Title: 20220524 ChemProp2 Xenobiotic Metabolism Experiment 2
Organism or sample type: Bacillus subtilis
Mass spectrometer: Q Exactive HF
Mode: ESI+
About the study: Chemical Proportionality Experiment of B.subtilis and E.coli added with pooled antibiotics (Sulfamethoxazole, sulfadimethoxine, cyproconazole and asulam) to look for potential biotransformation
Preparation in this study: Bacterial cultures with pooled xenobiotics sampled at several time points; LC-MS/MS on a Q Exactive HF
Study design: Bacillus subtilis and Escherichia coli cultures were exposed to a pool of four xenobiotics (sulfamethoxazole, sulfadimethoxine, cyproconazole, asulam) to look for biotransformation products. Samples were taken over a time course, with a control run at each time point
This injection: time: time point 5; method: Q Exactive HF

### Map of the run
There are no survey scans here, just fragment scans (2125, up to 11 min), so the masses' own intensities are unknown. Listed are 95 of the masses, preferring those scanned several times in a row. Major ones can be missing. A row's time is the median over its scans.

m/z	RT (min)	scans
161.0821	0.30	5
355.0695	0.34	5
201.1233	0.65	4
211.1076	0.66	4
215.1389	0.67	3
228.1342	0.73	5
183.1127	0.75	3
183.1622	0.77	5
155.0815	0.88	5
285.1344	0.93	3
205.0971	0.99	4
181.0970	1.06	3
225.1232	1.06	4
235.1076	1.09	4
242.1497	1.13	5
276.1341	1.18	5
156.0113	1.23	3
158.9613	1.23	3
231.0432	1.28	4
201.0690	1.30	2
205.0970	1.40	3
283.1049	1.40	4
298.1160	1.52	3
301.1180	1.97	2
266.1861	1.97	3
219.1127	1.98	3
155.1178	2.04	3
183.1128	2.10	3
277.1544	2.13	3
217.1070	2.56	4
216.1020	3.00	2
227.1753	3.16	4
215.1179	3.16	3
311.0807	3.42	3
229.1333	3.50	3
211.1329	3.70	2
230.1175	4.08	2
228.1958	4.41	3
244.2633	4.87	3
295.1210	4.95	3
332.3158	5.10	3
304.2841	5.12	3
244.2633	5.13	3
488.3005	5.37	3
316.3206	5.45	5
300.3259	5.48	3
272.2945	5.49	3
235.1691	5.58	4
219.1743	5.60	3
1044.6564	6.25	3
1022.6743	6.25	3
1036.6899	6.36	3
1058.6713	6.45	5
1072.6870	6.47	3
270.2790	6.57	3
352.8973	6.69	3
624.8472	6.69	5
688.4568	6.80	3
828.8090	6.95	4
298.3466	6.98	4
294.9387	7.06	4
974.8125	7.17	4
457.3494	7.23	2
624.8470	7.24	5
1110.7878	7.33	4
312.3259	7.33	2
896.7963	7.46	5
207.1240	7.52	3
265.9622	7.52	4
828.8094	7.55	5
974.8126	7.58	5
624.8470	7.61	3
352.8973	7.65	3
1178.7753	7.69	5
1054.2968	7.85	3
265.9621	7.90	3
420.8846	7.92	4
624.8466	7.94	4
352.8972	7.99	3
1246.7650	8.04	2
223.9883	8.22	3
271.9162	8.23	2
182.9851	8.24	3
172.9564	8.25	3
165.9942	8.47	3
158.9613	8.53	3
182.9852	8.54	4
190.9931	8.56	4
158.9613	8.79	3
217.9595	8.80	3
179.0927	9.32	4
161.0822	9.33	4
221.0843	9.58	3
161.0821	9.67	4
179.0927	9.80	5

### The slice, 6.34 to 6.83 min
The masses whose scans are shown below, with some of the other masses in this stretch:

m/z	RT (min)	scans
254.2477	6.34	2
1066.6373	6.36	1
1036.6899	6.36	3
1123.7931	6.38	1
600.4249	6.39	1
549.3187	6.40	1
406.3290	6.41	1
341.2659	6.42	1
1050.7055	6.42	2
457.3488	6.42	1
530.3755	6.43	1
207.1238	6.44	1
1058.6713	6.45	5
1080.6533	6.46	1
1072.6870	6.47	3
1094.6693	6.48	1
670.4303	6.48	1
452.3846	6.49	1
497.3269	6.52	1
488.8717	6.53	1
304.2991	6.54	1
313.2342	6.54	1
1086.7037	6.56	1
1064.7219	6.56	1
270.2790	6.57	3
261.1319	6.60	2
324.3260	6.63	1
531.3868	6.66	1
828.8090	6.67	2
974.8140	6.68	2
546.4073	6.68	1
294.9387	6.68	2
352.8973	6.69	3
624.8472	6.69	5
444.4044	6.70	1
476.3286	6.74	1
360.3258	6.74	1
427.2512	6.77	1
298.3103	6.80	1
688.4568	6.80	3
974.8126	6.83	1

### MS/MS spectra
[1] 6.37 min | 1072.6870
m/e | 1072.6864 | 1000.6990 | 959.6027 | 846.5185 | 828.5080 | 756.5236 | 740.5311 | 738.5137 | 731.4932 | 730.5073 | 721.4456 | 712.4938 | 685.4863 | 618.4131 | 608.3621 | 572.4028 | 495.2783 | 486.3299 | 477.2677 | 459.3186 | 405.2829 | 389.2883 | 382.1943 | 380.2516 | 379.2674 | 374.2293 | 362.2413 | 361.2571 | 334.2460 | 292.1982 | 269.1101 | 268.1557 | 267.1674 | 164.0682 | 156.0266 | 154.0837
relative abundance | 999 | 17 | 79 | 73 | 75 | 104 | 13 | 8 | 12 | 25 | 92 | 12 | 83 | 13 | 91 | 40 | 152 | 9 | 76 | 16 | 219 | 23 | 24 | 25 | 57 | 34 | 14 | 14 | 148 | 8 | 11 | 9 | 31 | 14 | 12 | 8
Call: [M+Na]+ of C54H95N7O13; a weak lead is CC(C)CCCCCCCCCCC1CC(O)=NC(CCC(=O)O)C(O)=NC(CC(C)C)C(O)=NC(CC(C)C)C(O)=NC(CC(C)C)C(O)=NC(CC(=O)O)C(O)=NC(CC(C)C)C(O)=NC(C(C)C)C(=O)O1 or something close to it.
Fragment ions: 959.6027: C48H84N6NaO12+; 1072.6864: C54H95N7NaO13+ precursor

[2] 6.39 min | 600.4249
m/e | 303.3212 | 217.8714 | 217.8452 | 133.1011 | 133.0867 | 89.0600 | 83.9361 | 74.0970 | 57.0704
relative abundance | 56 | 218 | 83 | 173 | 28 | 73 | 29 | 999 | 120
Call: Ranked ion formulas (unconfirmed): C36H58NO6+ 0.52. If C36H58NO6+: assigned product ions: 133.1011 C10H13+, 74.0970 C4H12N+, 57.0704 C4H9+. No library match.

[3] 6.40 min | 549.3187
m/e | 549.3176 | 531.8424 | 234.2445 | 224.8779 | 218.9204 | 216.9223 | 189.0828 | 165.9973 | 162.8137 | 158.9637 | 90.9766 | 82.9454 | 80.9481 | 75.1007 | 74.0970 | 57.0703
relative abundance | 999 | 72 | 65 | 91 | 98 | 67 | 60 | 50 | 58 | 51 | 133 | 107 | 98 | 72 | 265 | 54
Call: By mass alone: 74.0970 C4H12N+, 57.0703 C4H9+. No confident formula. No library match.

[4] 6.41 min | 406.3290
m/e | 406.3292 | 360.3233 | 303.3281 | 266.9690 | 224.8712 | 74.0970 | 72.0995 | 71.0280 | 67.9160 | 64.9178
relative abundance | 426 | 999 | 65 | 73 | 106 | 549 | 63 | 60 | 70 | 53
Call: Composition C23H45NNaO3+; not identified further. This scan alone may not settle the call.
Structure candidates for C23H45NO3 [M+Na]+, most likely first: Serinolamide A, CCCCCCCCCCCCCC=CCCC(=O)N(C)C(CO)COC 0.28; 11-(dodecanoylamino)undecanoic acid, CCCCCCCCCCCC(=O)NCCCCCCCCCCC(=O)O 0.03; something else 0.69
Fragment ions: 74.0970: C4H12N+; 360.3233: C22H43NNaO+ (CH2O2 lost); 406.3292: C23H45NNaO3+ precursor

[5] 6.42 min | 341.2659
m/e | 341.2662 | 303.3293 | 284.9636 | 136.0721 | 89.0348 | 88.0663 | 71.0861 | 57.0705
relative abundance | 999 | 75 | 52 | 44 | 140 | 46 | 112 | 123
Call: Composition C18H38NaO4+; not identified further. Another ion of the same compound would help confirm this.

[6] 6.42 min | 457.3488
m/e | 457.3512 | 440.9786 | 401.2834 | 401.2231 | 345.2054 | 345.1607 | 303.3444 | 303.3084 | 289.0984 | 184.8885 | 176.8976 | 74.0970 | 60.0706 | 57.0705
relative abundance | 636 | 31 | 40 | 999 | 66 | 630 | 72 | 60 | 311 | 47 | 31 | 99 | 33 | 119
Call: Best ion formula, uncertain: C24H50NaO6+. Another ion of the same compound would help confirm this. Much of the strong signal is not assigned to this ion.

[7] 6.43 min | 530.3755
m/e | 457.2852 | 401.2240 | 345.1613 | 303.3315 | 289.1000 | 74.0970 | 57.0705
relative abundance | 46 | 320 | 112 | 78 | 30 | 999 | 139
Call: By mass alone: 74.0970 C4H12N+, 57.0705 C4H9+. Ranked ion formulas (unconfirmed): C33H53ClNO2+ 0.11. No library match.

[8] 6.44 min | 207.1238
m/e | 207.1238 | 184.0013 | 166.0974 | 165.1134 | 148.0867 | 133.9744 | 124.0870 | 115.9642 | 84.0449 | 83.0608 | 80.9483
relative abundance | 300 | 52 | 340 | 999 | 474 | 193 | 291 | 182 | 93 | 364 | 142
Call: Composition C10H15N4O+; not identified further.
Fragment ions: 83.0608: C4H7N2+; 84.0449: C4H6NO+; 124.0870: C6H10N3+ (C4H5NO lost); 148.0867: C8H10N3+ (C2H5NO lost); 165.1134: C8H13N4+ (C2H2O lost); 166.0974: C8H12N3O+ (C2H3N lost); 207.1238: C10H15N4O+ precursor

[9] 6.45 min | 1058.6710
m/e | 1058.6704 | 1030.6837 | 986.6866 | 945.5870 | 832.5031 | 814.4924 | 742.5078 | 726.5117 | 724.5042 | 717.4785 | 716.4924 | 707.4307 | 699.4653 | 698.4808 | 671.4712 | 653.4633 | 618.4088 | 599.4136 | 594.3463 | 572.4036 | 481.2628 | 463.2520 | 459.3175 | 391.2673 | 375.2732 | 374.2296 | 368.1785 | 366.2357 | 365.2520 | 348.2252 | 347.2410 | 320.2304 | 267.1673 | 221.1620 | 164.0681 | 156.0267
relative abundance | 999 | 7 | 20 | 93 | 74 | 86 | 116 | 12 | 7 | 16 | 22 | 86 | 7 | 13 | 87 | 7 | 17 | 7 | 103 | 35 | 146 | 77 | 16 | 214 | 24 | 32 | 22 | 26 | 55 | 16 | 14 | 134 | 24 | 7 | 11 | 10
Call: Likely formula C53H93N7O13 ([M+Na]+, ion C53H93N7NaO13+).
Fragment ions: 459.3175: C22H43N4O6+; 945.5870: C47H82N6NaO12+; 986.6866: C51H93N7NaO10+ (C2O3 lost); 1058.6704: C53H93N7NaO13+ precursor

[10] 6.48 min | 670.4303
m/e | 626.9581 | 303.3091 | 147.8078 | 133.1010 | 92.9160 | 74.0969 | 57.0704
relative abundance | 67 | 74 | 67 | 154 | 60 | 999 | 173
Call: By mass alone: 133.1010 C10H13+, 74.0969 C4H12N+, 57.0704 C4H9+. Ranked ion formulas (unconfirmed): C39H60NO8+ 0.37. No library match.

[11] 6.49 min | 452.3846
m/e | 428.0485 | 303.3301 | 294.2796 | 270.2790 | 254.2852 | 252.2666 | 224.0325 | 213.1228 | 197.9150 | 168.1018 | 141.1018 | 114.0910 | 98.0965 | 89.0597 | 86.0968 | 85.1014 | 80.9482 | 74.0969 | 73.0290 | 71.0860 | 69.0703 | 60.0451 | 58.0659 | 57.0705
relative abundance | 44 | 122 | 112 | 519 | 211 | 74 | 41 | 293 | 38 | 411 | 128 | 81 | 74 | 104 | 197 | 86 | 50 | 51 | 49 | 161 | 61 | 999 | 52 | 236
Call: By mass alone: 114.0910 C6H12NO+, 98.0965 C6H12N+, 89.0597 C4H9O2+, 86.0968 C5H12N+, 85.1014 C6H13+, 74.0969 C4H12N+, 71.0860 C5H11+, 69.0703 C5H9+, 57.0705 C4H9+. Possible markers: 86.0968 (leucine or isoleucine immonium). No confident formula. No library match.

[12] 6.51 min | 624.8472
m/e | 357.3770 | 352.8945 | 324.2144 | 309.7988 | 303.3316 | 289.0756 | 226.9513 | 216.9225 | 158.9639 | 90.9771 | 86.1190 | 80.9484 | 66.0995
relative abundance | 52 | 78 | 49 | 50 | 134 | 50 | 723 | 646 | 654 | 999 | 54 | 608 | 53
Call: Likely inorganic or metal-containing ion.

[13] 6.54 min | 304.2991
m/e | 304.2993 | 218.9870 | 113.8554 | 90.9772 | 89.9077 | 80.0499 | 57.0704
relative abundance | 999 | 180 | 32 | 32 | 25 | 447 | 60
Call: Composition C21H38N+; not identified further. Class: Pyridines and derivatives.
Fragment ions: 57.0704: C4H9+; 80.0499: C5H6N+; 304.2993: C21H38N+ precursor

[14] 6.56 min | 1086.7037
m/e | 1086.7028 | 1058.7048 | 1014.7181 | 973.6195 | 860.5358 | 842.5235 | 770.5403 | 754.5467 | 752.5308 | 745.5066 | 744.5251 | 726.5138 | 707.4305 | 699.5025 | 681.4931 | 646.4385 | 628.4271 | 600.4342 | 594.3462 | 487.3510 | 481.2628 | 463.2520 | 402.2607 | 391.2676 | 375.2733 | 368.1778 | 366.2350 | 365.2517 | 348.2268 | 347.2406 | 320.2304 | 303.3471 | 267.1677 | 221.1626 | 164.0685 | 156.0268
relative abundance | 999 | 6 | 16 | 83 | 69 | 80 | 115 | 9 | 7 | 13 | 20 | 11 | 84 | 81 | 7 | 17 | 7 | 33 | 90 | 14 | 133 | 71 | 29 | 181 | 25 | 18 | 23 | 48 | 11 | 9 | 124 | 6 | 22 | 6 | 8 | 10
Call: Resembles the [M+Na]+ spectrum of Surfactin B (CC(C)CCCCCCCCC1CC(=O)NC(CCC(=O)O)C(=O)NC(CC(C)C)C(=O)NC(CC(C)C)C(=O)NC(C(C)C)C(=O)NC(CC(=O)O)C(=O)NC(CC(C)C)C(=O)NC(CC(C)C)C(=O)O1, m/z 1044.6567); the precursor differs by +C3H6. Formula C55H97N7O13, [M+Na]+. Likely change: C3H6 more (longer chain).
Fragment ions: 267.1677: C12H24N2NaO3+; 347.2406: C14H31N6O4+; 348.2268: C17H31N3NaO3+; 366.2350: C14H32N5O6+; 368.1778: C12H26N5O8+; 1086.7028: C55H97N7NaO13+ precursor

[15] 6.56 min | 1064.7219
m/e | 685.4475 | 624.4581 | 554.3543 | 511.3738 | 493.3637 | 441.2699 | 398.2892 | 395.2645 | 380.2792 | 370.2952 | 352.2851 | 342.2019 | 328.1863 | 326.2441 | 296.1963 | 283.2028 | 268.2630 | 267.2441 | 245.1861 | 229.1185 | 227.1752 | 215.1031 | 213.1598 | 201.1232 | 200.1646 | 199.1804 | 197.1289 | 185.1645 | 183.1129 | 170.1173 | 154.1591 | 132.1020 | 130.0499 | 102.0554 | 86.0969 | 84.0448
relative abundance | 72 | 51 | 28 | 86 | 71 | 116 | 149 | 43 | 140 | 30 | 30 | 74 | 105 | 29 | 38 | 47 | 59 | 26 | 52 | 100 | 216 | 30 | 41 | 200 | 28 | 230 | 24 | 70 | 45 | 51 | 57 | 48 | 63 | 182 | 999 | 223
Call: Comes out with scan 14, and together they fit one molecule, C55H97N7O13, as [M+Na]+ there and [M+H]+ here. That would make the ion C55H98N7O13+.
Fragment ions: 84.0448: C4H6NO+; 86.0969: C5H12N+; 102.0554: C4H8NO2+; 130.0499: C5H8NO3+; 132.1020: C6H14NO2+; 154.1591: C10H20N+; 170.1173: C9H16NO2+; 183.1129: C9H15N2O2+; 185.1645: C10H21N2O+; 197.1289: C10H17N2O2+; 199.1804: C11H23N2O+; 200.1646: C11H22NO2+; 201.1232: C9H17N2O3+; 213.1598: C11H21N2O2+; 215.1031: C9H15N2O4+; 227.1752: C12H23N2O2+; 229.1185: C10H17N2O4+; 245.1861: C12H25N2O3+; 267.2441: C16H31N2O+; 268.2630: C17H34NO+; 283.2028: C15H27N2O3+; 296.1963: C15H26N3O3+; 326.2441: C17H32N3O3+; 328.1863: C15H26N3O5+; 342.2019: C16H28N3O5+; 352.2851: C21H38NO3+; 370.2952: C21H40NO4+; 380.2792: C22H38NO4+; 511.3738: C28H51N2O6+; 685.4475: C32H65N2O13+

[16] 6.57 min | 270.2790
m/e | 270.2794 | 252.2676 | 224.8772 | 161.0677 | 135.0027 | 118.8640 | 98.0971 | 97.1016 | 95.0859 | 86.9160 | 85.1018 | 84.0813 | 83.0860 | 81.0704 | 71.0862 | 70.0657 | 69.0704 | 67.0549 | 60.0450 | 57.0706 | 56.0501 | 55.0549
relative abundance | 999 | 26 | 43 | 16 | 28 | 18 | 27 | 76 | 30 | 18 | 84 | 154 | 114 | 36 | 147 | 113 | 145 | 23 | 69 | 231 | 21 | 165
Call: Likely formula C17H35NO ([M+H]+, ion C17H36NO+).
Structure candidates for C17H35NO [M+H]+, most likely first: N-heptadecylidenehydroxylamine, CCCCCCCCCCCCCCCCC=NO 0.15; N-hexadecylmethanimine oxide, C=[N+]([O-])CCCCCCCCCCCCCCCC 0.07; something else 0.78
Fragment ions: 55.0549: C4H7+; 56.0501: C3H6N+; 57.0706: C4H9+; 60.0450: C2H6NO+; 67.0549: C5H7+; 69.0704: C5H9+; 70.0657: C4H8N+; 71.0862: C5H11+; 81.0704: C6H9+; 83.0860: C6H11+; 84.0813: C5H10N+; 85.1018: C6H13+; 95.0859: C7H11+; 97.1016: C7H13+; 98.0971: C6H12N+; 270.2794: C17H36NO+ precursor

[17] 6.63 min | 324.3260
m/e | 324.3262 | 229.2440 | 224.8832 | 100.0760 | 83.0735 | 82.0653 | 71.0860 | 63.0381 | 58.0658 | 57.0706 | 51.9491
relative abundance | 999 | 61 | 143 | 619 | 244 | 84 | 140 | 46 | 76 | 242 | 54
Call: Composition C21H42NO+; not identified further.
Fragment ions: 57.0706: C4H9+; 58.0658: C3H8N+; 71.0860: C5H11+; 82.0653: C5H8N+; 100.0760: C5H10NO+; 324.3262: C21H42NO+ precursor

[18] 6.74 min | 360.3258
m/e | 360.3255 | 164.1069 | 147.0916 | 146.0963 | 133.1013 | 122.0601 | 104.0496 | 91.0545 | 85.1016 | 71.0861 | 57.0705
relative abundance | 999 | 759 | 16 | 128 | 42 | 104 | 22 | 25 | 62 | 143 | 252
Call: Composition C24H42NO+; not identified further.
Fragment ions: 57.0705: C4H9+; 71.0861: C5H11+; 85.1016: C6H13+; 122.0601: C7H8NO+; 133.1013: C10H13+; 146.0963: C10H12N+; 164.1069: C10H14NO+; 360.3255: C24H42NO+ precursor

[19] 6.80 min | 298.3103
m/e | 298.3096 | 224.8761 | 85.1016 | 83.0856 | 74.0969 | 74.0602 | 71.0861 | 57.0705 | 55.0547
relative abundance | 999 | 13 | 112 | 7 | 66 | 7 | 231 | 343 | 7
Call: Likely formula C19H39NO ([M+H]+, ion C19H40NO+).
Fragment ions: 57.0705: C4H9+; 71.0861: C5H11+; 74.0969: C4H12N+; 85.1016: C6H13+; 298.3096: C19H40NO+ precursor

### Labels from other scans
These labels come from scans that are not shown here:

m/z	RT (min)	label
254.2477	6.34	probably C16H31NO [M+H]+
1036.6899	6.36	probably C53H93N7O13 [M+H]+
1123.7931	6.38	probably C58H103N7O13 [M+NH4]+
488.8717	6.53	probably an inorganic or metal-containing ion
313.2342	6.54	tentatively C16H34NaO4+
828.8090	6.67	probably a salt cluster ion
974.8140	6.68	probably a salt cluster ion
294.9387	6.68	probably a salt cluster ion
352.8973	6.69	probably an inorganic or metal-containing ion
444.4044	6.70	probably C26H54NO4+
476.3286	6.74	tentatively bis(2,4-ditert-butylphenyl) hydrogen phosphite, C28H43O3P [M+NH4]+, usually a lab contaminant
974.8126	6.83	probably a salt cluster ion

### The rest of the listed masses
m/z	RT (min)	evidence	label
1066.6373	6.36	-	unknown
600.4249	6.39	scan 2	unknown
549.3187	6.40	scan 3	unknown
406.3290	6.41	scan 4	probably C23H45NNaO3+
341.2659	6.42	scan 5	probably C18H38NaO4+
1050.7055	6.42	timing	probably [M+H]+ of the molecule that gives 1072.6870 (C54H95N7O13)
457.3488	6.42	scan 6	tentatively C24H50NaO6+ (the spectrum may be mixed)
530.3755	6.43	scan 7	unknown
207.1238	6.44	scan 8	C10H15N4O+
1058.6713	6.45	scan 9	probably C53H93N7O13 [M+Na]+
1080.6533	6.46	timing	probably [M+2Na-H]+ of the molecule that gives 1058.6713 (C53H93N7O13)
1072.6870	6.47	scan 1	tentatively CC(C)CCCCCCCCCCC1CC(O)=NC(CCC(=O)O)C(O)=NC(CC(C)C)C(O)=NC(CC(C)C)C(O)=NC(CC(C)C)C(O)=NC(CC(=O)O)C(O)=NC(CC(C)C)C(O)=NC(C(C)C)C(=O)O1 or an isomer, C54H95N7O13 [M+Na]+
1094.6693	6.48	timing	probably [M+2Na-H]+ of the molecule that gives 1072.6870 (C54H95N7O13)
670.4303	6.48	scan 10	unknown
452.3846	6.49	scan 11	unknown
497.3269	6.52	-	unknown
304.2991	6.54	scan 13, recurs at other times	C21H38N+ (perhaps background, or a peak's tail)
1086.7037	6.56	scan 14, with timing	probably [M+Na]+ of the molecule that gives 1064.7219 (C55H97N7O13)
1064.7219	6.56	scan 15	probably C55H97N7O13 [M+H]+
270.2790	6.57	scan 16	probably C17H35NO [M+H]+
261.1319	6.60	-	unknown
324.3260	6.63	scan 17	C21H42NO+
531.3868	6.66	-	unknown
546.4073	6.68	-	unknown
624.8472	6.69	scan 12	probably an inorganic or metal-containing ion
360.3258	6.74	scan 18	C24H42NO+
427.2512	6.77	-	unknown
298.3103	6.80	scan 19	probably C19H39NO [M+H]+
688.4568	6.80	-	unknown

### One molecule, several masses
- At 6.45 min, 2 masses probably come from one molecule, C53H93N7O13: 1058.6713 [M+Na]+ and 1080.6533 [M+2Na-H]+.
- At 6.47 min, 3 masses probably come from one molecule, tentatively CC(C)CCCCCCCCCCC1CC(O)=NC(CCC(=O)O)C(O)=NC(CC(C)C)C(O)=NC(CC(C)C)C(O)=NC(CC(C)C)C(O)=NC(CC(=O)O)C(O)=NC(CC(C)C)C(O)=NC(C(C)C)C(=O)O1 or an isomer (C54H95N7O13): 1072.6870 [M+Na]+, 1050.7055 [M+H]+ and 1094.6693 [M+2Na-H]+.
- At 6.56 min, 2 masses probably come from one molecule, C55H97N7O13: 1064.7219 [M+H]+ and 1086.7037 [M+Na]+.